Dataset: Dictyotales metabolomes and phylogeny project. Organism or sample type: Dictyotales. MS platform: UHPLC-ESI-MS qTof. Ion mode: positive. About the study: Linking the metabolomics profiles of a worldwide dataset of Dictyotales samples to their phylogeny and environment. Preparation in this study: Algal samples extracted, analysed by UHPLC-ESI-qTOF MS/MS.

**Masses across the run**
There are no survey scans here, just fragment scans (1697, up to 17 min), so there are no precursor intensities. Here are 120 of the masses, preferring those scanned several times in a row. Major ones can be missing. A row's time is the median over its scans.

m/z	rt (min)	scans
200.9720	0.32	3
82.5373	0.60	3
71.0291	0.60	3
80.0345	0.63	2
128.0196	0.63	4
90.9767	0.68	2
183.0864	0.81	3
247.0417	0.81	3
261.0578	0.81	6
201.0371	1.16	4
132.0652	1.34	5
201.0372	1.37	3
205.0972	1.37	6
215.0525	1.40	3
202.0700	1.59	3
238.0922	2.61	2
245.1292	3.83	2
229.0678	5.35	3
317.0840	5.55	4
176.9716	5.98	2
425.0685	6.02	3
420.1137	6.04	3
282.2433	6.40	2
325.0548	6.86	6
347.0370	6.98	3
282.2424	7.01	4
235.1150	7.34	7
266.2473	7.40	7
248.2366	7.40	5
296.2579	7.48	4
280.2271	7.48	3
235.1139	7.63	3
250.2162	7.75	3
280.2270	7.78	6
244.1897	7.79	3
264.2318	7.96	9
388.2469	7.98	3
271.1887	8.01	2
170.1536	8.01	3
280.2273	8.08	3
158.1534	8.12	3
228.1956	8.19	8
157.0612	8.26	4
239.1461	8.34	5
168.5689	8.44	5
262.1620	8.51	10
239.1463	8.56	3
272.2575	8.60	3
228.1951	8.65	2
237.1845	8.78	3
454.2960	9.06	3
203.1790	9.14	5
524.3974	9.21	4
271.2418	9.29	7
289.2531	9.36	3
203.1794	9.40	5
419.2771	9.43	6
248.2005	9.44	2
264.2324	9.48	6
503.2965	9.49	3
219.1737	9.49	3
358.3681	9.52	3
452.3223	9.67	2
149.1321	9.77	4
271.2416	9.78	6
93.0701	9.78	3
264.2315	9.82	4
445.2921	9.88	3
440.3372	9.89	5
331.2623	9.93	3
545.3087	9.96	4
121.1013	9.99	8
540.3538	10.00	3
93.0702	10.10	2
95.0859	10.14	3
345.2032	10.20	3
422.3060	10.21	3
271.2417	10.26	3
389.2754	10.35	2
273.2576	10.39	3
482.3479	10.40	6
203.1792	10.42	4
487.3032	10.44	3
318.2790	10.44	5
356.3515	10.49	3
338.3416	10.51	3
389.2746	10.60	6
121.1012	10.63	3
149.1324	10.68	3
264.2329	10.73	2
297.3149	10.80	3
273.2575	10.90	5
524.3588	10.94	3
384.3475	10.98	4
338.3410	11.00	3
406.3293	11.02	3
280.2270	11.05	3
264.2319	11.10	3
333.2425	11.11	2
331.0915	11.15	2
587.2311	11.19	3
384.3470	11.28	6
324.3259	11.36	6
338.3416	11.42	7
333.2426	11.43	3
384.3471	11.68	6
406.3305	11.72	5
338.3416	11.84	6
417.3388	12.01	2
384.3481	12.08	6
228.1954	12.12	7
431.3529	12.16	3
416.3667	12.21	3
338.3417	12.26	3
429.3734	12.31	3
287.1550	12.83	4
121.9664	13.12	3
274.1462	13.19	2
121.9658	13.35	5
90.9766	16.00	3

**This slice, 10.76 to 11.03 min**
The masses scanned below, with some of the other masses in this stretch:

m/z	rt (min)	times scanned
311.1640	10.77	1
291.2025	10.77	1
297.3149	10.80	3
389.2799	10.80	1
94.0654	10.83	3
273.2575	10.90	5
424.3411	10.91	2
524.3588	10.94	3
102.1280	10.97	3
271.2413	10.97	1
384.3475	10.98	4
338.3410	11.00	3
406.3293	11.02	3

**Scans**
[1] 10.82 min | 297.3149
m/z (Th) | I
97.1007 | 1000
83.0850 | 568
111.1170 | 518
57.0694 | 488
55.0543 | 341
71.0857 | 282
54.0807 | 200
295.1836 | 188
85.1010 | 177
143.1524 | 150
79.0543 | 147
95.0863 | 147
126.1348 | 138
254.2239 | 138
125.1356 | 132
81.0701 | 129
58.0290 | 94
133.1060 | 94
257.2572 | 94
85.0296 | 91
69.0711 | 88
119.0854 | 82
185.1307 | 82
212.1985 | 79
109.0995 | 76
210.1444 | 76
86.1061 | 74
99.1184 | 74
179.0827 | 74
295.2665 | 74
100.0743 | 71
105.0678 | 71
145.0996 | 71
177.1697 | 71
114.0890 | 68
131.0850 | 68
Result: Tentatively phytol, CC(=CCO)CCCC(C)CCCC(C)CCCC(C)C or a related isomer (C20H40O, [M+H]+).
Fragment ions: 55.0543 = C4H7+; 57.0694 = C4H9+; 71.0857 = C5H11+; 81.0701 = C6H9+; 83.0850 = C6H11+; 85.1010 = C6H13+; 95.0863 = C7H11+; 97.1007 = C7H13+; 111.1170 = C8H15+

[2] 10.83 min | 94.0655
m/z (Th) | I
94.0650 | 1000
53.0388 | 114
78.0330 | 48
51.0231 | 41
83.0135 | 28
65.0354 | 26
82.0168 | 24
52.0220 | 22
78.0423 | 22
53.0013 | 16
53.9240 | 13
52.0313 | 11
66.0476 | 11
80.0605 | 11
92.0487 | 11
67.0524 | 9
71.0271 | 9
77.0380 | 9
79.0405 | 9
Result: Ion formula C6H8N+; adduct and structure open. This scan alone may not settle the call.
Fragment ions: 51.0231 = C4H3+ loss of C2H5N; 53.0388 = C4H5+ loss of C2H3N; 77.0380 = C6H5+ loss of NH3; 78.0330 = C5H4N+ loss of CH4; 94.0650 = C6H8N+ precursor

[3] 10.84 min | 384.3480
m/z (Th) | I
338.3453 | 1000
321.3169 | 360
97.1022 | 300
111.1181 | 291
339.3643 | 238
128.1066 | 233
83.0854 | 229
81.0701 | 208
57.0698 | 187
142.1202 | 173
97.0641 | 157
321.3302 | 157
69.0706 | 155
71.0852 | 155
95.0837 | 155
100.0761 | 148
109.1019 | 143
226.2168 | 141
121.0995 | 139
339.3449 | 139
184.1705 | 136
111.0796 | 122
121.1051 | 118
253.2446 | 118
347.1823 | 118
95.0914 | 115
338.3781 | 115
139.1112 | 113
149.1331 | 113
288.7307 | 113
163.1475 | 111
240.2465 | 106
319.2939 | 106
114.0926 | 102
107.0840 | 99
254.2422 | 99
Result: Tentative composition C23H46NO3+.

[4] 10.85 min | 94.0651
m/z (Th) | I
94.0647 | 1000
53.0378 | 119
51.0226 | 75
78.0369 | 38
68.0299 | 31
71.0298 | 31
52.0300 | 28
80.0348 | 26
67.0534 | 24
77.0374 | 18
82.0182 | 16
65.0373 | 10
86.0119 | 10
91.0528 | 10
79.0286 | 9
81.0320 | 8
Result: Ion formula C6H8N+; adduct and structure open.
Fragment ions: 51.0226 = C4H3+ loss of C2H5N; 53.0378 = C4H5+ loss of C2H3N; 67.0534 = C5H7+ loss of HCN; 94.0647 = C6H8N+ precursor

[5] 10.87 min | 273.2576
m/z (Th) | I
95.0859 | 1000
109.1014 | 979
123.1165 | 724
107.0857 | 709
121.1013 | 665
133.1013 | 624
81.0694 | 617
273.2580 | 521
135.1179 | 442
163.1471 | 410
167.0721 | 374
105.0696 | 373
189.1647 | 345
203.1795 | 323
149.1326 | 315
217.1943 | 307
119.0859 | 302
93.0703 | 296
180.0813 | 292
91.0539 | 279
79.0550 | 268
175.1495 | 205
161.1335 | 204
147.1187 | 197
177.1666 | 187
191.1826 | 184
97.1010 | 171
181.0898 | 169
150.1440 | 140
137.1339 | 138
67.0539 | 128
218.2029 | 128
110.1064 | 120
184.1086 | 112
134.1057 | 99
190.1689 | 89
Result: Ion formula C20H33+; adduct and structure open.
Fragment ions: 67.0539 = C5H7+; 79.0550 = C6H7+; 81.0694 = C6H9+; 91.0539 = C7H7+; 93.0703 = C7H9+; 95.0859 = C7H11+; 97.1010 = C7H13+; 105.0696 = C8H9+; 107.0857 = C8H11+; 109.1014 = C8H13+; 119.0859 = C9H11+; 121.1013 = C9H13+; 123.1165 = C9H15+; 133.1013 = C10H13+; 149.1326 = C11H17+; 161.1335 = C12H17+; 189.1647 = C14H21+ loss of C6H12; 203.1795 = C15H23+ loss of C5H10; 217.1943 = C16H25+ loss of C4H8; 218.2029 = C16H26+•; 273.2580 = C20H33+ precursor

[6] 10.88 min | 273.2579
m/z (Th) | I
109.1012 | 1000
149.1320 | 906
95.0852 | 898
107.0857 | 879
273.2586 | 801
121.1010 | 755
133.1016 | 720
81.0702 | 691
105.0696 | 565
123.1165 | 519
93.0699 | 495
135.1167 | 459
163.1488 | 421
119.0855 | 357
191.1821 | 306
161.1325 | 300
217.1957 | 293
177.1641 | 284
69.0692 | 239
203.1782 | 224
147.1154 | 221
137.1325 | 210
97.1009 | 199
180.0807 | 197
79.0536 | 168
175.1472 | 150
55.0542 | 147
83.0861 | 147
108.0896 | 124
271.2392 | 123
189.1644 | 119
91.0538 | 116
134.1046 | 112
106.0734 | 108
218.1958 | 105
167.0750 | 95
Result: Ion formula C20H33+; adduct and structure open.
Fragment ions: 55.0542 = C4H7+; 69.0692 = C5H9+; 79.0536 = C6H7+; 81.0702 = C6H9+; 83.0861 = C6H11+; 91.0538 = C7H7+; 93.0699 = C7H9+; 95.0852 = C7H11+; 97.1009 = C7H13+; 105.0696 = C8H9+; 107.0857 = C8H11+; 109.1012 = C8H13+; 119.0855 = C9H11+; 121.1010 = C9H13+; 123.1165 = C9H15+; 133.1016 = C10H13+; 135.1167 = C10H15+; 137.1325 = C10H17+; 149.1320 = C11H17+; 161.1325 = C12H17+; 163.1488 = C12H19+; 175.1472 = C13H19+ loss of C7H14; 177.1641 = C13H21+ loss of C7H12; 189.1644 = C14H21+ loss of C6H12; 217.1957 = C16H25+ loss of C4H8; 273.2586 = C20H33+ precursor

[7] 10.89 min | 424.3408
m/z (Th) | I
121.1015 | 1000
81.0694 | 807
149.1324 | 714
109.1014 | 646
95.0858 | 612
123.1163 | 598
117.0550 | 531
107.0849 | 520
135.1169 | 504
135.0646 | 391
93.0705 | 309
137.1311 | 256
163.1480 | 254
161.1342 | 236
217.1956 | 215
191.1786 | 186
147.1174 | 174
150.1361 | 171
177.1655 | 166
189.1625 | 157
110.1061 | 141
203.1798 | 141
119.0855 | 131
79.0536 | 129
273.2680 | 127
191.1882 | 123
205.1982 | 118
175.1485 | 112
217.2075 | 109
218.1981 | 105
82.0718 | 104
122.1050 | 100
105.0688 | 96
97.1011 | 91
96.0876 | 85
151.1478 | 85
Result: Ion C25H46NO4+, likely [M+NH4]+ of C25H42O4; structure open.
Fragment ions: 79.0536 = C6H7+; 81.0694 = C6H9+; 93.0705 = C7H9+; 95.0858 = C7H11+; 97.1011 = C7H13+; 107.0849 = C8H11+; 109.1014 = C8H13+; 117.0550 = C5H9O3+; 119.0855 = C9H11+; 121.1015 = C9H13+; 123.1163 = C9H15+; 135.0646 = C5H11O4+; 135.1169 = C10H15+; 147.1174 = C11H15+; 149.1324 = C11H17+; 151.1478 = C11H19+; 163.1480 = C12H19+; 175.1485 = C13H19+; 191.1786 = C14H23+; 203.1798 = C15H23+; 217.1956 = C16H25+

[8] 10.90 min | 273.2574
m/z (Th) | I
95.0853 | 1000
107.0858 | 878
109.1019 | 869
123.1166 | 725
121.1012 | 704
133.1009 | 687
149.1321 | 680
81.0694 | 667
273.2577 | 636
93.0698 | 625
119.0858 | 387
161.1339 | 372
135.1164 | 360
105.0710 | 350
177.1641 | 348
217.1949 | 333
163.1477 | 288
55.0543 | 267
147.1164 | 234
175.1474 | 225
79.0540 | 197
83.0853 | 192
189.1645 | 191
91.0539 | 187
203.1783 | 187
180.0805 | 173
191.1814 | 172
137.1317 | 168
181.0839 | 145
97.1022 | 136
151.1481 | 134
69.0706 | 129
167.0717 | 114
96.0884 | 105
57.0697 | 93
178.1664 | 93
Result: Ion formula C20H33+; adduct and structure open.
Fragment ions: 55.0543 = C4H7+; 57.0697 = C4H9+; 69.0706 = C5H9+; 79.0540 = C6H7+; 81.0694 = C6H9+; 83.0853 = C6H11+; 91.0539 = C7H7+; 93.0698 = C7H9+; 95.0853 = C7H11+; 107.0858 = C8H11+; 109.1019 = C8H13+; 119.0858 = C9H11+; 121.1012 = C9H13+; 123.1166 = C9H15+; 133.1009 = C10H13+; 135.1164 = C10H15+; 137.1317 = C10H17+; 147.1164 = C11H15+; 149.1321 = C11H17+; 151.1481 = C11H19+; 163.1477 = C12H19+; 175.1474 = C13H19+ loss of C7H14; 177.1641 = C13H21+ loss of C7H12; 189.1645 = C14H21+ loss of C6H12; 203.1783 = C15H23+ loss of C5H10; 217.1949 = C16H25+ loss of C4H8; 273.2577 = C20H33+ precursor

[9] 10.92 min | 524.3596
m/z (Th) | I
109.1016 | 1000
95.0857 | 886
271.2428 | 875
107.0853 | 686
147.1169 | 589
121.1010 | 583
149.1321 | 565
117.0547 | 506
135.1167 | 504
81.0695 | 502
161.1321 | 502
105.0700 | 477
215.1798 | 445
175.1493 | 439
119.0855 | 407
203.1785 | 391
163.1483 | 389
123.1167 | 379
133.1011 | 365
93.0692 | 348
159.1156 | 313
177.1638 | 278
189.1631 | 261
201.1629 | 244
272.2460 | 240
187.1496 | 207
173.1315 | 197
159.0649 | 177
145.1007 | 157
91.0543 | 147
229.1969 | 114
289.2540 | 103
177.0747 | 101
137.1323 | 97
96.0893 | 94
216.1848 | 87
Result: By mass alone: 163.1483 C12H19+, 161.1321 C12H17+, 149.1321 C11H17+, 147.1169 C11H15+, 145.1007 C11H13+, 137.1323 C10H17+, 135.1167 C10H15+, 133.1011 C10H13+, 123.1167 C9H15+, 121.1010 C9H13+, 119.0855 C9H11+, 117.0547 C5H9O3+, 109.1016 C8H13+, 107.0853 C8H11+, 105.0700 C8H9+, 95.0857 C7H11+, 93.0692 C7H9+, 91.0543 C7H7+, 81.0695 C6H9+. Ranked ion formulas (unconfirmed): C29H50NO7+, score 0.28. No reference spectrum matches.

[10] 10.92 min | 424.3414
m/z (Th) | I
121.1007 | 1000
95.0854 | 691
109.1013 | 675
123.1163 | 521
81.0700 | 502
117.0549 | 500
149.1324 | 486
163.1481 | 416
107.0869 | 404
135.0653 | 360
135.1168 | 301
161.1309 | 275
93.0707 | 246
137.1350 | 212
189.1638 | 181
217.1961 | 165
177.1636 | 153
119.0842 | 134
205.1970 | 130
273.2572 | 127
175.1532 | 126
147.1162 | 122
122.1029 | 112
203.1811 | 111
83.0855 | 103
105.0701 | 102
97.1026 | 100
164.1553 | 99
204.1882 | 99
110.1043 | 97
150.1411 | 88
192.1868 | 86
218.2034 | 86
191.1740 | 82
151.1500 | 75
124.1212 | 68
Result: Ion C25H46NO4+, likely [M+NH4]+ of C25H42O4; structure open.
Fragment ions: 81.0700 = C6H9+; 83.0855 = C6H11+; 93.0707 = C7H9+; 95.0854 = C7H11+; 105.0701 = C8H9+; 109.1013 = C8H13+; 117.0549 = C5H9O3+; 121.1007 = C9H13+; 123.1163 = C9H15+; 135.0653 = C5H11O4+; 135.1168 = C10H15+; 147.1162 = C11H15+; 149.1324 = C11H17+; 163.1481 = C12H19+; 177.1636 = C13H21+; 189.1638 = C14H21+; 217.1961 = C16H25+; 273.2572 = C20H33+

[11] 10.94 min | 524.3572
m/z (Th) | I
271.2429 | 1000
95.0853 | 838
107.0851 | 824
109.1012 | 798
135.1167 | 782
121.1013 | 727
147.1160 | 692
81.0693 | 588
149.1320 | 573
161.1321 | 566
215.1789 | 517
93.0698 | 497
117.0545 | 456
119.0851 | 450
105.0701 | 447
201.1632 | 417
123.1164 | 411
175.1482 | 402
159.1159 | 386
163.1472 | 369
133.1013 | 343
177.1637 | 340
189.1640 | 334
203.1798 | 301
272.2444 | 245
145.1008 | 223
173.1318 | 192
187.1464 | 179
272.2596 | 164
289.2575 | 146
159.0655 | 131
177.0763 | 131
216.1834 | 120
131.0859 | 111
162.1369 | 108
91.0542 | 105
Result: Ranked ion formulas (unconfirmed): C29H50NO7+, score 0.79. Under C29H50NO7+: peaks explained: 272.2596 C16H34NO2+, 271.2429 C20H31+, 215.1789 C16H23+, 203.1798 C15H23+, 201.1632 C15H21+, 189.1640 C14H21+, 177.1637 C13H21+, 177.0763 C7H13O5+, 175.1482 C13H19+, 173.1318 C13H17+, 163.1472 C12H19+, 161.1321 C12H17+, 159.1159 C12H15+, 159.0655 C7H11O4+, 149.1320 C11H17+, 147.1160 C11H15+, 145.1008 C11H13+, 135.1167 C10H15+, 133.1013 C10H13+, 131.0859 C10H11+, 123.1164 C9H15+, 121.1013 C9H13+, 119.0851 C9H11+, 117.0545 C5H9O3+, 109.1012 C8H13+, 107.0851 C8H11+, 105.0701 C8H9+, 95.0853 C7H11+, 93.0698 C7H9+, 91.0542 C7H7+, 81.0693 C6H9+. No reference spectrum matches.

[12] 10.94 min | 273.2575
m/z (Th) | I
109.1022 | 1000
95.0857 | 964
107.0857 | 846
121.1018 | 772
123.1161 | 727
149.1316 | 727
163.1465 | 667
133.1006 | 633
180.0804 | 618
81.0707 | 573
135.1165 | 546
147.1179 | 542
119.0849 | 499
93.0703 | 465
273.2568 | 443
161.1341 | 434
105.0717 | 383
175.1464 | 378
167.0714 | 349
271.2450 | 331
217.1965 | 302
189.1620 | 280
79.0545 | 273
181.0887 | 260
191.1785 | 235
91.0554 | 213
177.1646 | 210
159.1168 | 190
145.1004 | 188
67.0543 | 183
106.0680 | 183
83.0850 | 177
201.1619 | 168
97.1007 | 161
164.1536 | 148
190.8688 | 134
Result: Ion formula C20H33+; adduct and structure open.
Fragment ions: 67.0543 = C5H7+; 79.0545 = C6H7+; 81.0707 = C6H9+; 83.0850 = C6H11+; 93.0703 = C7H9+; 95.0857 = C7H11+; 97.1007 = C7H13+; 107.0857 = C8H11+; 109.1022 = C8H13+; 119.0849 = C9H11+; 121.1018 = C9H13+; 123.1161 = C9H15+; 133.1006 = C10H13+; 135.1165 = C10H15+; 145.1004 = C11H13+; 147.1179 = C11H15+; 149.1316 = C11H17+; 159.1168 = C12H15+; 177.1646 = C13H21+ loss of C7H12; 191.1785 = C14H23+ loss of C6H10; 273.2568 = C20H33+ precursor

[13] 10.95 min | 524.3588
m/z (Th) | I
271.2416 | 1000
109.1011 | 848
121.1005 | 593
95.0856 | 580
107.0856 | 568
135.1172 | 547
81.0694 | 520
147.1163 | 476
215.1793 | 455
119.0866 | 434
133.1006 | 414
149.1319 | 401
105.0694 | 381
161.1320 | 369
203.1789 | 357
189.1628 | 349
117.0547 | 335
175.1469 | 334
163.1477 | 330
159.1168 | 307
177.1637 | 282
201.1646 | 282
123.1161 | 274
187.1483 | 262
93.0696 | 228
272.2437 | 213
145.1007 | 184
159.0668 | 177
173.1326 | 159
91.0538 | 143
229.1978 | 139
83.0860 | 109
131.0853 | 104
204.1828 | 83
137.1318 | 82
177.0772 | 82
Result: By mass alone: 173.1326 C13H17+, 163.1477 C12H19+, 161.1320 C12H17+, 159.1168 C12H15+, 149.1319 C11H17+, 147.1163 C11H15+, 145.1007 C11H13+, 137.1318 C10H17+, 135.1172 C10H15+, 133.1006 C10H13+, 131.0853 C10H11+, 123.1161 C9H15+, 121.1005 C9H13+, 117.0547 C5H9O3+, 109.1011 C8H13+, 107.0856 C8H11+, 105.0694 C8H9+, 95.0856 C7H11+, 93.0696 C7H9+, 91.0538 C7H7+, 83.0860 C6H11+, 81.0694 C6H9+. Ranked ion formulas (unconfirmed): C29H50NO7+, score 0.43. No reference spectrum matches.

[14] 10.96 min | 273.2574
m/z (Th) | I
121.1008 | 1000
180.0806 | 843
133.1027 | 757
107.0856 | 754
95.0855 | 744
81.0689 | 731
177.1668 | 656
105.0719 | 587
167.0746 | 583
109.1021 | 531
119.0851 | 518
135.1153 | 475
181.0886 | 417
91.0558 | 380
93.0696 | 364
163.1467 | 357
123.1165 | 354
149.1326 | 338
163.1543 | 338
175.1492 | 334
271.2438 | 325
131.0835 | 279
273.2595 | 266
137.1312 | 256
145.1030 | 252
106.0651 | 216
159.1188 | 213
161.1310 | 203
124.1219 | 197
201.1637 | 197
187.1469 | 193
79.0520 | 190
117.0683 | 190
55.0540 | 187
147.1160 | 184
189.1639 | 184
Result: Ion formula C20H33+; adduct and structure open. This scan alone may not settle the call.

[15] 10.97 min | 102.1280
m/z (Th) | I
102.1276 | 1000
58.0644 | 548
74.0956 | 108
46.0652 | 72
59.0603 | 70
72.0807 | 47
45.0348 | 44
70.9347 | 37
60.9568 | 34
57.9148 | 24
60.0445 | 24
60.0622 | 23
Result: Tentatively Triethylamine, CCN(CC)CC (C6H15N, [M+H]+). Likely class: Organonitrogen compounds. This scan alone may not settle the call.
Ranked candidates for C6H15N [M+H]+: Triethylamine, CCN(CC)CC: 0.58; none of these: 0.42
Fragment ions: 46.0652 = C2H8N+ loss of C4H8; 58.0644 = C3H8N+ loss of C3H8; 72.0807 = C4H10N+ loss of C2H6; 74.0956 = C4H12N+ loss of C2H4; 102.1276 = C6H16N+ precursor

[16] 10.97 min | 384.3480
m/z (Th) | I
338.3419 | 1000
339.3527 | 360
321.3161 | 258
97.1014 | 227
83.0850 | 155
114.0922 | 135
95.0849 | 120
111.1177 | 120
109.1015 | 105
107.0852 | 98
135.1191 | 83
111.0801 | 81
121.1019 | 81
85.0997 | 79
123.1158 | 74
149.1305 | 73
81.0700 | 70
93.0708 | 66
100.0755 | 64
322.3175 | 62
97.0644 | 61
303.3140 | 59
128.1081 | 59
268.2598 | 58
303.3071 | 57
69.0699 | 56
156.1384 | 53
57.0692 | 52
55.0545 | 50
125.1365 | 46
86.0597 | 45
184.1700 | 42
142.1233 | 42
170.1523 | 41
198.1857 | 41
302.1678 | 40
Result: Ion C23H46NO3+, likely [M+H]+ of C23H45NO3; structure open.
Fragment ions: 55.0545 = C4H7+; 57.0692 = C4H9+; 69.0699 = C5H9+; 81.0700 = C6H9+; 83.0850 = C6H11+; 86.0597 = C4H8NO+; 93.0708 = C7H9+; 95.0849 = C7H11+; 97.0644 = C6H9O+; 97.1014 = C7H13+; 100.0755 = C5H10NO+; 107.0852 = C8H11+; 109.1015 = C8H13+; 111.0801 = C7H11O+; 111.1177 = C8H15+; 114.0922 = C6H12NO+; 121.1019 = C9H13+; 142.1233 = C8H16NO+; 156.1384 = C9H18NO+; 184.1700 = C11H22NO+; 198.1857 = C12H24NO+; 321.3161 = C22H41O+ loss of CH5NO2; 338.3419 = C22H44NO+ loss of CH2O2

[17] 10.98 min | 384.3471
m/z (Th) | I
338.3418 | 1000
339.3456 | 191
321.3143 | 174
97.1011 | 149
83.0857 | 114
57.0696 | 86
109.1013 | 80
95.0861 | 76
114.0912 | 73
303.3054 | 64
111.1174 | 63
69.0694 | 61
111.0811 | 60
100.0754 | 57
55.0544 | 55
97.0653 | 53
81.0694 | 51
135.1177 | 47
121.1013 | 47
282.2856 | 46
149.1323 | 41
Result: Ion C23H46NO3+, likely [M+H]+ of C23H45NO3; structure open.
Fragment ions: 55.0544 = C4H7+; 57.0696 = C4H9+; 69.0694 = C5H9+; 81.0694 = C6H9+; 83.0857 = C6H11+; 95.0861 = C7H11+; 97.0653 = C6H9O+; 97.1011 = C7H13+; 100.0754 = C5H10NO+; 109.1013 = C8H13+; 111.0811 = C7H11O+; 111.1174 = C8H15+; 114.0912 = C6H12NO+; 121.1013 = C9H13+; 135.1177 = C10H15+; 149.1323 = C11H17+; 303.3054 = C22H39+; 321.3143 = C22H41O+ loss of CH5NO2; 338.3418 = C22H44NO+ loss of CH2O2

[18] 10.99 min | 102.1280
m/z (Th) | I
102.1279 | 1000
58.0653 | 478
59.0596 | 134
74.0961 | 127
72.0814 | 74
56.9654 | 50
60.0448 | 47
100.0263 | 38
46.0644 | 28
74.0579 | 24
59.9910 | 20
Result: Tentatively Triethylamine, CCN(CC)CC (C6H15N, [M+H]+). This scan alone may not settle the call.
Ranked candidates for C6H15N [M+H]+: Triethylamine, CCN(CC)CC: 0.60; none of these: 0.40
Fragment ions: 46.0644 = C2H8N+ loss of C4H8; 58.0653 = C3H8N+ loss of C3H8; 72.0814 = C4H10N+ loss of C2H6; 74.0961 = C4H12N+ loss of C2H4; 102.1279 = C6H16N+ precursor

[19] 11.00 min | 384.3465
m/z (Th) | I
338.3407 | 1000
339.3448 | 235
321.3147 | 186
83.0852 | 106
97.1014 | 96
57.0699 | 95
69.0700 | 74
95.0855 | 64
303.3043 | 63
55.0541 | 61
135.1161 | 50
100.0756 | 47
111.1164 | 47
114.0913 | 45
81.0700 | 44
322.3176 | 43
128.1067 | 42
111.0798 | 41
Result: Ion C23H46NO3+, likely [M+H]+ of C23H45NO3; structure open.
Fragment ions: 55.0541 = C4H7+; 57.0699 = C4H9+; 69.0700 = C5H9+; 81.0700 = C6H9+; 83.0852 = C6H11+; 95.0855 = C7H11+; 97.1014 = C7H13+; 100.0756 = C5H10NO+; 111.0798 = C7H11O+; 111.1164 = C8H15+; 114.0913 = C6H12NO+; 128.1067 = C7H14NO+; 135.1161 = C10H15+; 303.3043 = C22H39+; 321.3147 = C22H41O+ loss of CH5NO2; 338.3407 = C22H44NO+ loss of CH2O2

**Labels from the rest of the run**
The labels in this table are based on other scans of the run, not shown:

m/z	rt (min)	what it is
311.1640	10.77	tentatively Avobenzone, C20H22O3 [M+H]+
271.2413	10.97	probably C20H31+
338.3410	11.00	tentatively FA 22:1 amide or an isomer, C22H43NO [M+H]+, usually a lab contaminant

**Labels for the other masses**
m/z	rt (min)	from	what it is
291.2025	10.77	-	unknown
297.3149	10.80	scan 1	tentatively phytol or an isomer, C20H40O [M+H]+
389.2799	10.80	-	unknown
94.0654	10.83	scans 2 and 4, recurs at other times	probably C6H8N+ (perhaps background, or a peak's tail)
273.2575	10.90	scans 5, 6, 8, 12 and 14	C20H33+
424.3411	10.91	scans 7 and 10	probably C25H42O4 [M+NH4]+
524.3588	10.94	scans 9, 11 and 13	unknown
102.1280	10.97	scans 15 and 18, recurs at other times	tentatively Triethylamine, C6H15N [M+H]+, usually a lab contaminant (perhaps background, or a peak's tail)
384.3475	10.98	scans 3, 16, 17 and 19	probably C23H45NO3 [M+H]+
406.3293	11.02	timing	probably [M+Na]+ of the molecule that gives 384.3475 (C23H45NO3)

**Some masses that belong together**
- At 10.98 min, 2 masses probably come from one molecule, C23H45NO3: 384.3475 [M+H]+ and 406.3293 [M+Na]+.